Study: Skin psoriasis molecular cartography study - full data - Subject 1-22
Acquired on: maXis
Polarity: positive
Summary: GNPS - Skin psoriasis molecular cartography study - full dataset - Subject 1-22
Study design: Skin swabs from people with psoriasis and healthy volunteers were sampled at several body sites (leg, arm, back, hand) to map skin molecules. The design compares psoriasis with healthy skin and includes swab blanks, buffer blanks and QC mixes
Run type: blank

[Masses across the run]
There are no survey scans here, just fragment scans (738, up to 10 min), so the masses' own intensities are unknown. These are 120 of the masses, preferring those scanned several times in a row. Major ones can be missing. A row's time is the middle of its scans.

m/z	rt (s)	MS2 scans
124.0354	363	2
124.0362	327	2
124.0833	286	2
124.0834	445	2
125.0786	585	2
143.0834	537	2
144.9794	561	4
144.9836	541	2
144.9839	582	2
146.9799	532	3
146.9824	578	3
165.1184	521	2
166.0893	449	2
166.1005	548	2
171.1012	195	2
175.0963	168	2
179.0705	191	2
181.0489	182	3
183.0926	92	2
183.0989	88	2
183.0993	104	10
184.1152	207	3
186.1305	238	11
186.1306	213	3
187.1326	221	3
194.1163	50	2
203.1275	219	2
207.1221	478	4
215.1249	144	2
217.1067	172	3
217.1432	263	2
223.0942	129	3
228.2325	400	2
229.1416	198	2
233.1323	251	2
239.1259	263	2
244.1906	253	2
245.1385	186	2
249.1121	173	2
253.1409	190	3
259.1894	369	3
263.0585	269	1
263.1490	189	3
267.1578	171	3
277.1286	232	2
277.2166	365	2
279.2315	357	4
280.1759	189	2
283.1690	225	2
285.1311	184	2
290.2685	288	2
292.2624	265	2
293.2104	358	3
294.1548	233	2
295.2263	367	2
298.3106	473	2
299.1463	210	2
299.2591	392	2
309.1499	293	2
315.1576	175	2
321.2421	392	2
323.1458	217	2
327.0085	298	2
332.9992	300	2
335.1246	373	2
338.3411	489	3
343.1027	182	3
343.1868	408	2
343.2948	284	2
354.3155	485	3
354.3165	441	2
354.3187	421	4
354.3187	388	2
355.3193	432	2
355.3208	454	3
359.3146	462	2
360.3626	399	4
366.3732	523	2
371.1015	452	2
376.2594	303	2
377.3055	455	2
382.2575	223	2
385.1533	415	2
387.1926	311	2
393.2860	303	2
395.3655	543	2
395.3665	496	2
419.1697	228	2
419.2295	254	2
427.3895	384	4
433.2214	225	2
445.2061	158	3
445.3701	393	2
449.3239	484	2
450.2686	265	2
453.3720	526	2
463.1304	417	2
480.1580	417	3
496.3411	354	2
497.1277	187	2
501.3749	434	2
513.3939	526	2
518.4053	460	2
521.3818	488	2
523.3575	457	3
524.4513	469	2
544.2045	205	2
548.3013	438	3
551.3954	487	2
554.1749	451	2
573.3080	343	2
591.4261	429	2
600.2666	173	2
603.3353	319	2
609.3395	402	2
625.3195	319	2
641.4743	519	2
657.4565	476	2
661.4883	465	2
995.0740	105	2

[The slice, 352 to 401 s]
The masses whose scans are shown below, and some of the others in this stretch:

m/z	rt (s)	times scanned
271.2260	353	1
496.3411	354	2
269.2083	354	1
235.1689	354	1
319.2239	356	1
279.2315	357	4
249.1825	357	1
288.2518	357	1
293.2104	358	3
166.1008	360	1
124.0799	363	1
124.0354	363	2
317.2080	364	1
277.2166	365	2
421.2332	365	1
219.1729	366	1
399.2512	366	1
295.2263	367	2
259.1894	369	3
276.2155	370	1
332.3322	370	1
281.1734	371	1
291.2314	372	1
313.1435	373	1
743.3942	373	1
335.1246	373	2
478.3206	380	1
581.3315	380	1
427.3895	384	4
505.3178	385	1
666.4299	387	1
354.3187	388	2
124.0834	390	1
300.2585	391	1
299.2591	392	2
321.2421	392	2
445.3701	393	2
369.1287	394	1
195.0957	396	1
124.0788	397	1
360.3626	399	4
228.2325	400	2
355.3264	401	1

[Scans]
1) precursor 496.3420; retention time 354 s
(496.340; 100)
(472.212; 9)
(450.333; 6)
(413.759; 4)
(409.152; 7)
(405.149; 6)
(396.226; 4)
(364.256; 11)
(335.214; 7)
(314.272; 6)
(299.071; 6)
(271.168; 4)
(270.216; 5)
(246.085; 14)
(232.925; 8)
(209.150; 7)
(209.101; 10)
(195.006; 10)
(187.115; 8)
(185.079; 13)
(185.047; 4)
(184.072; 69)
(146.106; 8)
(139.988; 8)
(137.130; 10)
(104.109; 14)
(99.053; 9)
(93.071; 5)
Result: Best ion formula, uncertain: C24H51NO7P+.
Peak formulas, by exact mass: 496.340: C24H51NO7P+ (precursor) | 450.333: C23H49NO5P+ | 195.006: C5H8O6P+ | 185.079: C9H13O4+ | 93.071: C7H9+

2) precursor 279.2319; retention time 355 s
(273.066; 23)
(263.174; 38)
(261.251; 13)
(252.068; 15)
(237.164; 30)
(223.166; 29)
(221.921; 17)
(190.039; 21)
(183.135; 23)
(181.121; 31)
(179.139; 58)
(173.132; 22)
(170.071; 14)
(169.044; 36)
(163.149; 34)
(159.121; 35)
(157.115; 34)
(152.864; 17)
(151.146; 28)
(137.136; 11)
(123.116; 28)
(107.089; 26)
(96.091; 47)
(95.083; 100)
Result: Low-mass fragments fit 163.149 C12H19+.

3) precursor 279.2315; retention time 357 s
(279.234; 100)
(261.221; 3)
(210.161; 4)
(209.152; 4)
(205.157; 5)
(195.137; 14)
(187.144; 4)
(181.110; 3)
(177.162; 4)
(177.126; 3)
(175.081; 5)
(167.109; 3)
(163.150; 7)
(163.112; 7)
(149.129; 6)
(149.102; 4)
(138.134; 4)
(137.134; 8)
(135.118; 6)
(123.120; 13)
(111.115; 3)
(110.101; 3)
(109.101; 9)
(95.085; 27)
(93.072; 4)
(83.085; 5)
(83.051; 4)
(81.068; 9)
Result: Composition C18H31O2+; not identified further.
Peak formulas, by exact mass: 279.234: C18H31O2+ (precursor) | 261.221: C18H29O+ | 209.152: C13H21O2+ | 205.157: C14H21O+ | 195.137: C12H19O2+ | 177.126: C12H17O+ | 163.112: C11H15O+ | 135.118: C10H15+ | 109.101: C8H13+ | 95.085: C7H11+ | 83.085: C6H11+

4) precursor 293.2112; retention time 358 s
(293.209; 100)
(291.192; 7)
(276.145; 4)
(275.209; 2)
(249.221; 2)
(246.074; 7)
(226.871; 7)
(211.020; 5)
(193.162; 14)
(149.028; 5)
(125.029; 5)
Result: Best ion formula, uncertain: C18H29O3+. A better scan would help confirm this.

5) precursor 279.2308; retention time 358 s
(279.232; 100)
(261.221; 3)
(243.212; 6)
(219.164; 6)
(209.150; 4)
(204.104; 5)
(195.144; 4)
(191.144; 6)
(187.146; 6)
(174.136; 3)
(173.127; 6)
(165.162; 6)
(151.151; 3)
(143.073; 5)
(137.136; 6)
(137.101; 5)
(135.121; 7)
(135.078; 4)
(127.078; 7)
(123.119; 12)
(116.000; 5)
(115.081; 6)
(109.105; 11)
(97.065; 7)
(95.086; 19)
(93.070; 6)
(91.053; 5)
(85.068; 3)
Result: Composition C18H31O2+; not identified further.

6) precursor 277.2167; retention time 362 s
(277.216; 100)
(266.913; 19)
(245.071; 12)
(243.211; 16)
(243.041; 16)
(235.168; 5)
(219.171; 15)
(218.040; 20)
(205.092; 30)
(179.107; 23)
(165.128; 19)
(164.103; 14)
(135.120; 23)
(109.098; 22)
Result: Best ion formula, uncertain: C18H29O2+. A better scan would help confirm this.

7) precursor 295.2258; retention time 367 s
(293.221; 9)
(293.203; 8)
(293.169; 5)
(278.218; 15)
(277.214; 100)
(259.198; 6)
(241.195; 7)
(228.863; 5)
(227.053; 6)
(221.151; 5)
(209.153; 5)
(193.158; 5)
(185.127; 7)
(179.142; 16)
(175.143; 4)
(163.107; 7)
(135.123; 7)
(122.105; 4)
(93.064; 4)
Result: Likely formula C18H30O3 ([M+H]+, ion C18H31O3+). Class: Fatty Acyls.
Peak formulas, by exact mass: 277.214: C18H29O2+ | 241.195: C18H25+ | 209.153: C13H21O2+ | 193.158: C13H21O+ | 179.142: C12H19O+

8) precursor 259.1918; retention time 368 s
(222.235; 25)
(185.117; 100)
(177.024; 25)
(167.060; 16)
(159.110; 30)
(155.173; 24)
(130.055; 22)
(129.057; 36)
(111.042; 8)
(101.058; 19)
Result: Tentatively dibutyladipate, CCCCOC(=O)CCCCC(=O)OCCCC (C14H26O4, [M+H]+). Some main peaks are unassigned, so the spectrum may be mixed.

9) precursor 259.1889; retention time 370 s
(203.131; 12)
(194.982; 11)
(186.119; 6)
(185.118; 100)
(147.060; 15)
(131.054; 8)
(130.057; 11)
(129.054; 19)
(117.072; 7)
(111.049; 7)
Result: Likely formula C14H26O4 ([M+H]+, ion C14H27O4+).
Peak formulas, by exact mass: 185.118: C10H17O3+ | 129.054: C6H9O3+
Structure candidates for C14H26O4 [M+H]+, most likely first: dibutyladipate, CCCCOC(=O)CCCCC(=O)OCCCC 0.25 | Diisobutyl adipate, CC(C)COC(=O)CCCCC(=O)OCC(C)C 0.16 | not listed 0.59

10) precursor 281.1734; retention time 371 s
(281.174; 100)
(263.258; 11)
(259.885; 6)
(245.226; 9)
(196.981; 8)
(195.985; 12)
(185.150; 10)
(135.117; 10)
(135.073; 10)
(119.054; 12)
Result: Comes out with scan 8, and together they fit one molecule, C14H26O4, as [M+H]+ there and [M+Na]+ here. The ion is then C14H26NaO4+.

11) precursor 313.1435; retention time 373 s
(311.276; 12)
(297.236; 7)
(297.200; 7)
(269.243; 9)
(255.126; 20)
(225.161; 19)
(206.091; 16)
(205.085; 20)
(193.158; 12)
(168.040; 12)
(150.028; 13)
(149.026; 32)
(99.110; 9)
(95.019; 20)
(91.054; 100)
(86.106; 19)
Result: Likely Benzyl butyl phthalate, CCCCOC(=O)c1ccccc1C(=O)OCc1ccccc1 or a close isomer (C19H20O4, [M+H]+).

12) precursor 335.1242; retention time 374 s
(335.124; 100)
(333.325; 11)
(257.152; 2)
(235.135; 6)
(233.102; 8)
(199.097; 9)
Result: Comes out with scan 11, and together they fit one molecule, C19H20O4, as [M+H]+ there and [M+Na]+ here. So this ion is probably C19H20NaO4+.

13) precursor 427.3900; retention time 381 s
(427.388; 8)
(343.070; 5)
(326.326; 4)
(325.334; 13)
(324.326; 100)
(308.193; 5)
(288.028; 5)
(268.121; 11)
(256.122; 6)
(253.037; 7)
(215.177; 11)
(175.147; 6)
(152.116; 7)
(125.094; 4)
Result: Tentatively carboxymethyl-dimethyl-[3-(octadecanoylamino)propyl]azanium, CCCCCCCCCCCCCCCCCC(=O)NCCC[N+](C)(C)CC(=O)[O-] or a related isomer (C25H50N2O3, [M+H]+). A better scan would help confirm this.
Peak formulas, by exact mass: 427.388: C25H51N2O3+ (precursor) | 324.326: C21H42NO+ | 175.147: C13H19+

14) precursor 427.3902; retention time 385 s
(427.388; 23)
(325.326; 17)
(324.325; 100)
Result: Tentatively carboxymethyl-dimethyl-[3-(octadecanoylamino)propyl]azanium, CCCCCCCCCCCCCCCCCC(=O)NCCC[N+](C)(C)CC(=O)[O-] or a related isomer (C25H50N2O3, [M+H]+). A better scan would help confirm this.
Peak formulas, by exact mass: 427.388: C25H51N2O3+ (precursor) | 324.325: C21H42NO+

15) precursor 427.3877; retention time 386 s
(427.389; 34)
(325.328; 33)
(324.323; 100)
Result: Tentatively carboxymethyl-dimethyl-[3-(octadecanoylamino)propyl]azanium, CCCCCCCCCCCCCCCCCC(=O)NCCC[N+](C)(C)CC(=O)[O-] or a related isomer (C25H50N2O3, [M+H]+).
Peak formulas, by exact mass: 427.389: C25H51N2O3+ (precursor) | 324.323: C21H42NO+

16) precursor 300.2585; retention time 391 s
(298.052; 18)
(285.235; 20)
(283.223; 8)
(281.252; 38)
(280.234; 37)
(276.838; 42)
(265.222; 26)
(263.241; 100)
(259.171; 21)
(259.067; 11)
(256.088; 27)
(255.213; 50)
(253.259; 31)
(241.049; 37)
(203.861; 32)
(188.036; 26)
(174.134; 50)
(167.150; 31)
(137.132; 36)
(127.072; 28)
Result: Losses from the precursor: H2O + NH3 to 265.222.

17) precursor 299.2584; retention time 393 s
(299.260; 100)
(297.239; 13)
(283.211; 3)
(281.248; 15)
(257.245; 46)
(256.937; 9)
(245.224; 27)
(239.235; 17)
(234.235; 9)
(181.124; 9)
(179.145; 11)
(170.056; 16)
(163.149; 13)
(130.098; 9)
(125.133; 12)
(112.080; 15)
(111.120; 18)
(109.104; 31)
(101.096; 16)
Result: Likely formula C18H34O3 ([M+H]+, ion C18H35O3+).

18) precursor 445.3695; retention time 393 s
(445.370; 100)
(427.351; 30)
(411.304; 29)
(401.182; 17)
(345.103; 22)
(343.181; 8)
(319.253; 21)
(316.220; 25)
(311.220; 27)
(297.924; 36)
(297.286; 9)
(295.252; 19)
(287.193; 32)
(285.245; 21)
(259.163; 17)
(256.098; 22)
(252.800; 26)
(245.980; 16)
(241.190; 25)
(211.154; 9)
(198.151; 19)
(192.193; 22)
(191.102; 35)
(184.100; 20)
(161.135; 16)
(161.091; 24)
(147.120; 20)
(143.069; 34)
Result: Best ion formula, uncertain: C29H49O3+. A better scan would help confirm this. Some main peaks are unassigned, so the spectrum may be mixed.

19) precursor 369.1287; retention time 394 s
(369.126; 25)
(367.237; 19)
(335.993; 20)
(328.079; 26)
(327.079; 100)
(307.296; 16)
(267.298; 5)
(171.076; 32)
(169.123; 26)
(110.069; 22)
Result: Ranked ion formulas (unconfirmed): C16H21N2O8+ 0.11. Low-mass fragments fit 169.123 C10H17O2+.

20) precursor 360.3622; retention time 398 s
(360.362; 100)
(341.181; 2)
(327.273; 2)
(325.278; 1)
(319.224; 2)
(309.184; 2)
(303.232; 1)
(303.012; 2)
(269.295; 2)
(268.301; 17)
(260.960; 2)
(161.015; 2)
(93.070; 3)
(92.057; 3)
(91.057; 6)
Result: Likely Cetalkonium, CCCCCCCCCCCCCCCC[N+](C)(C)Cc1ccccc1 or a close isomer (C25H46N, [M]+).

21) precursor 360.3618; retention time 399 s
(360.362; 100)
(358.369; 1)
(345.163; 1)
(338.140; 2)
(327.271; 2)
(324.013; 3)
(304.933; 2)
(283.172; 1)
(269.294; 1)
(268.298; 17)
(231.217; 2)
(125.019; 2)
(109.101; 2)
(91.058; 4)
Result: Likely Cetalkonium, CCCCCCCCCCCCCCCC[N+](C)(C)Cc1ccccc1 or a close isomer (C25H46N, [M]+).
Peak formulas, by exact mass: 360.362: C25H46N+ (precursor) | 268.298: C18H38N+ | 109.101: C8H13+
Structure candidates, most likely first: Cetalkonium, CCCCCCCCCCCCCCCC[N+](C)(C)Cc1ccccc1 as [M]+ 0.39 | N-benzyl-N-methylheptadecan-1-amine, CCCCCCCCCCCCCCCCCN(C)Cc1ccccc1 as [M+H]+ 0.03 | not listed 0.58

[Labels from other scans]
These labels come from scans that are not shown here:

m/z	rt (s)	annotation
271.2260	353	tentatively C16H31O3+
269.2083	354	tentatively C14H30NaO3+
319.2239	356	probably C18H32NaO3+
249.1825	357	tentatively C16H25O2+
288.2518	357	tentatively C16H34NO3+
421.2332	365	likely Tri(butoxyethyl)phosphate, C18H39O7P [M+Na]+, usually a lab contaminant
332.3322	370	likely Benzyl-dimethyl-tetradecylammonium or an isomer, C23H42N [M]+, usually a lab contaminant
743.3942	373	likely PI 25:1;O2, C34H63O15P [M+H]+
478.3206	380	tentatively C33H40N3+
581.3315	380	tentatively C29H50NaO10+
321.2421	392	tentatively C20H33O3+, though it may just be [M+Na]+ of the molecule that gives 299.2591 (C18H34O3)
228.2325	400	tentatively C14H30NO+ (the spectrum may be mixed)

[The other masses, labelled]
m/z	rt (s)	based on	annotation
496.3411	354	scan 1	tentatively C24H51NO7P+
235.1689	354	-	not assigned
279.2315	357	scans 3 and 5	C18H31O2+
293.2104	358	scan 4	tentatively C18H29O3+
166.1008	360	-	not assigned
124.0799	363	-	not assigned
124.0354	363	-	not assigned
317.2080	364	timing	probably [M+Na]+ of the molecule that gives 295.2263 (C18H30O3)
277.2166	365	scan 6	tentatively C18H29O2+
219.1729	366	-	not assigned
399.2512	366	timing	probably [M+H]+ of the molecule that gives 421.2332 (likely Tri(butoxyethyl)phosphate), usually a lab contaminant
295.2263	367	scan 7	probably C18H30O3 [M+H]+
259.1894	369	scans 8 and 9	tentatively dibutyladipate, C14H26O4 [M+H]+ (the spectrum may be mixed), usually a lab contaminant
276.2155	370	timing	probably [M+NH4]+ of the molecule that gives 259.1894 (tentatively dibutyladipate), usually a lab contaminant
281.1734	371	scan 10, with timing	probably [M+Na]+ of the molecule that gives 259.1894 (tentatively dibutyladipate), usually a lab contaminant
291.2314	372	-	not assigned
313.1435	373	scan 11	likely Benzyl butyl phthalate or an isomer, C19H20O4 [M+H]+, usually a lab contaminant
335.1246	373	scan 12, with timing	probably [M+Na]+ of the molecule that gives 313.1435 (likely Benzyl butyl phthalate or an isomer), usually a lab contaminant
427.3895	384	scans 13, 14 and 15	tentatively carboxymethyl-dimethyl-[3-(octadecanoylamino)propyl]azanium or an isomer, C25H50N2O3 [M+H]+, usually a lab contaminant
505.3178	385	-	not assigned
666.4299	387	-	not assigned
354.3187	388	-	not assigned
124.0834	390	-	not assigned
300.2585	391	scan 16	not assigned
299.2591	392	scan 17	probably C18H34O3 [M+H]+
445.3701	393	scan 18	tentatively C29H49O3+ (the spectrum may be mixed)
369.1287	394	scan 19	not assigned
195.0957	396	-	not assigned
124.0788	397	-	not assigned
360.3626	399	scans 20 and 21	likely Cetalkonium or an isomer, C25H46N [M]+, usually a lab contaminant
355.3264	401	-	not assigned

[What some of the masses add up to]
- At 365 s, 2 masses probably come from one molecule, likely Tri(butoxyethyl)phosphate (C18H39O7P), usually a lab contaminant: 421.2332 [M+Na]+ and 399.2512 [M+H]+.
- At 367 s, 2 masses probably come from one molecule, C18H30O3: 295.2263 [M+H]+ and 317.2080 [M+Na]+.
- At 369 s, 3 masses probably come from one molecule, tentatively dibutyladipate (C14H26O4), usually a lab contaminant: 259.1894 [M+H]+, 281.1734 [M+Na]+ and 276.2155 [M+NH4]+.
- At 373 s, 2 masses probably come from one molecule, likely Benzyl butyl phthalate or an isomer (C19H20O4), usually a lab contaminant: 313.1435 [M+H]+ and 335.1246 [M+Na]+.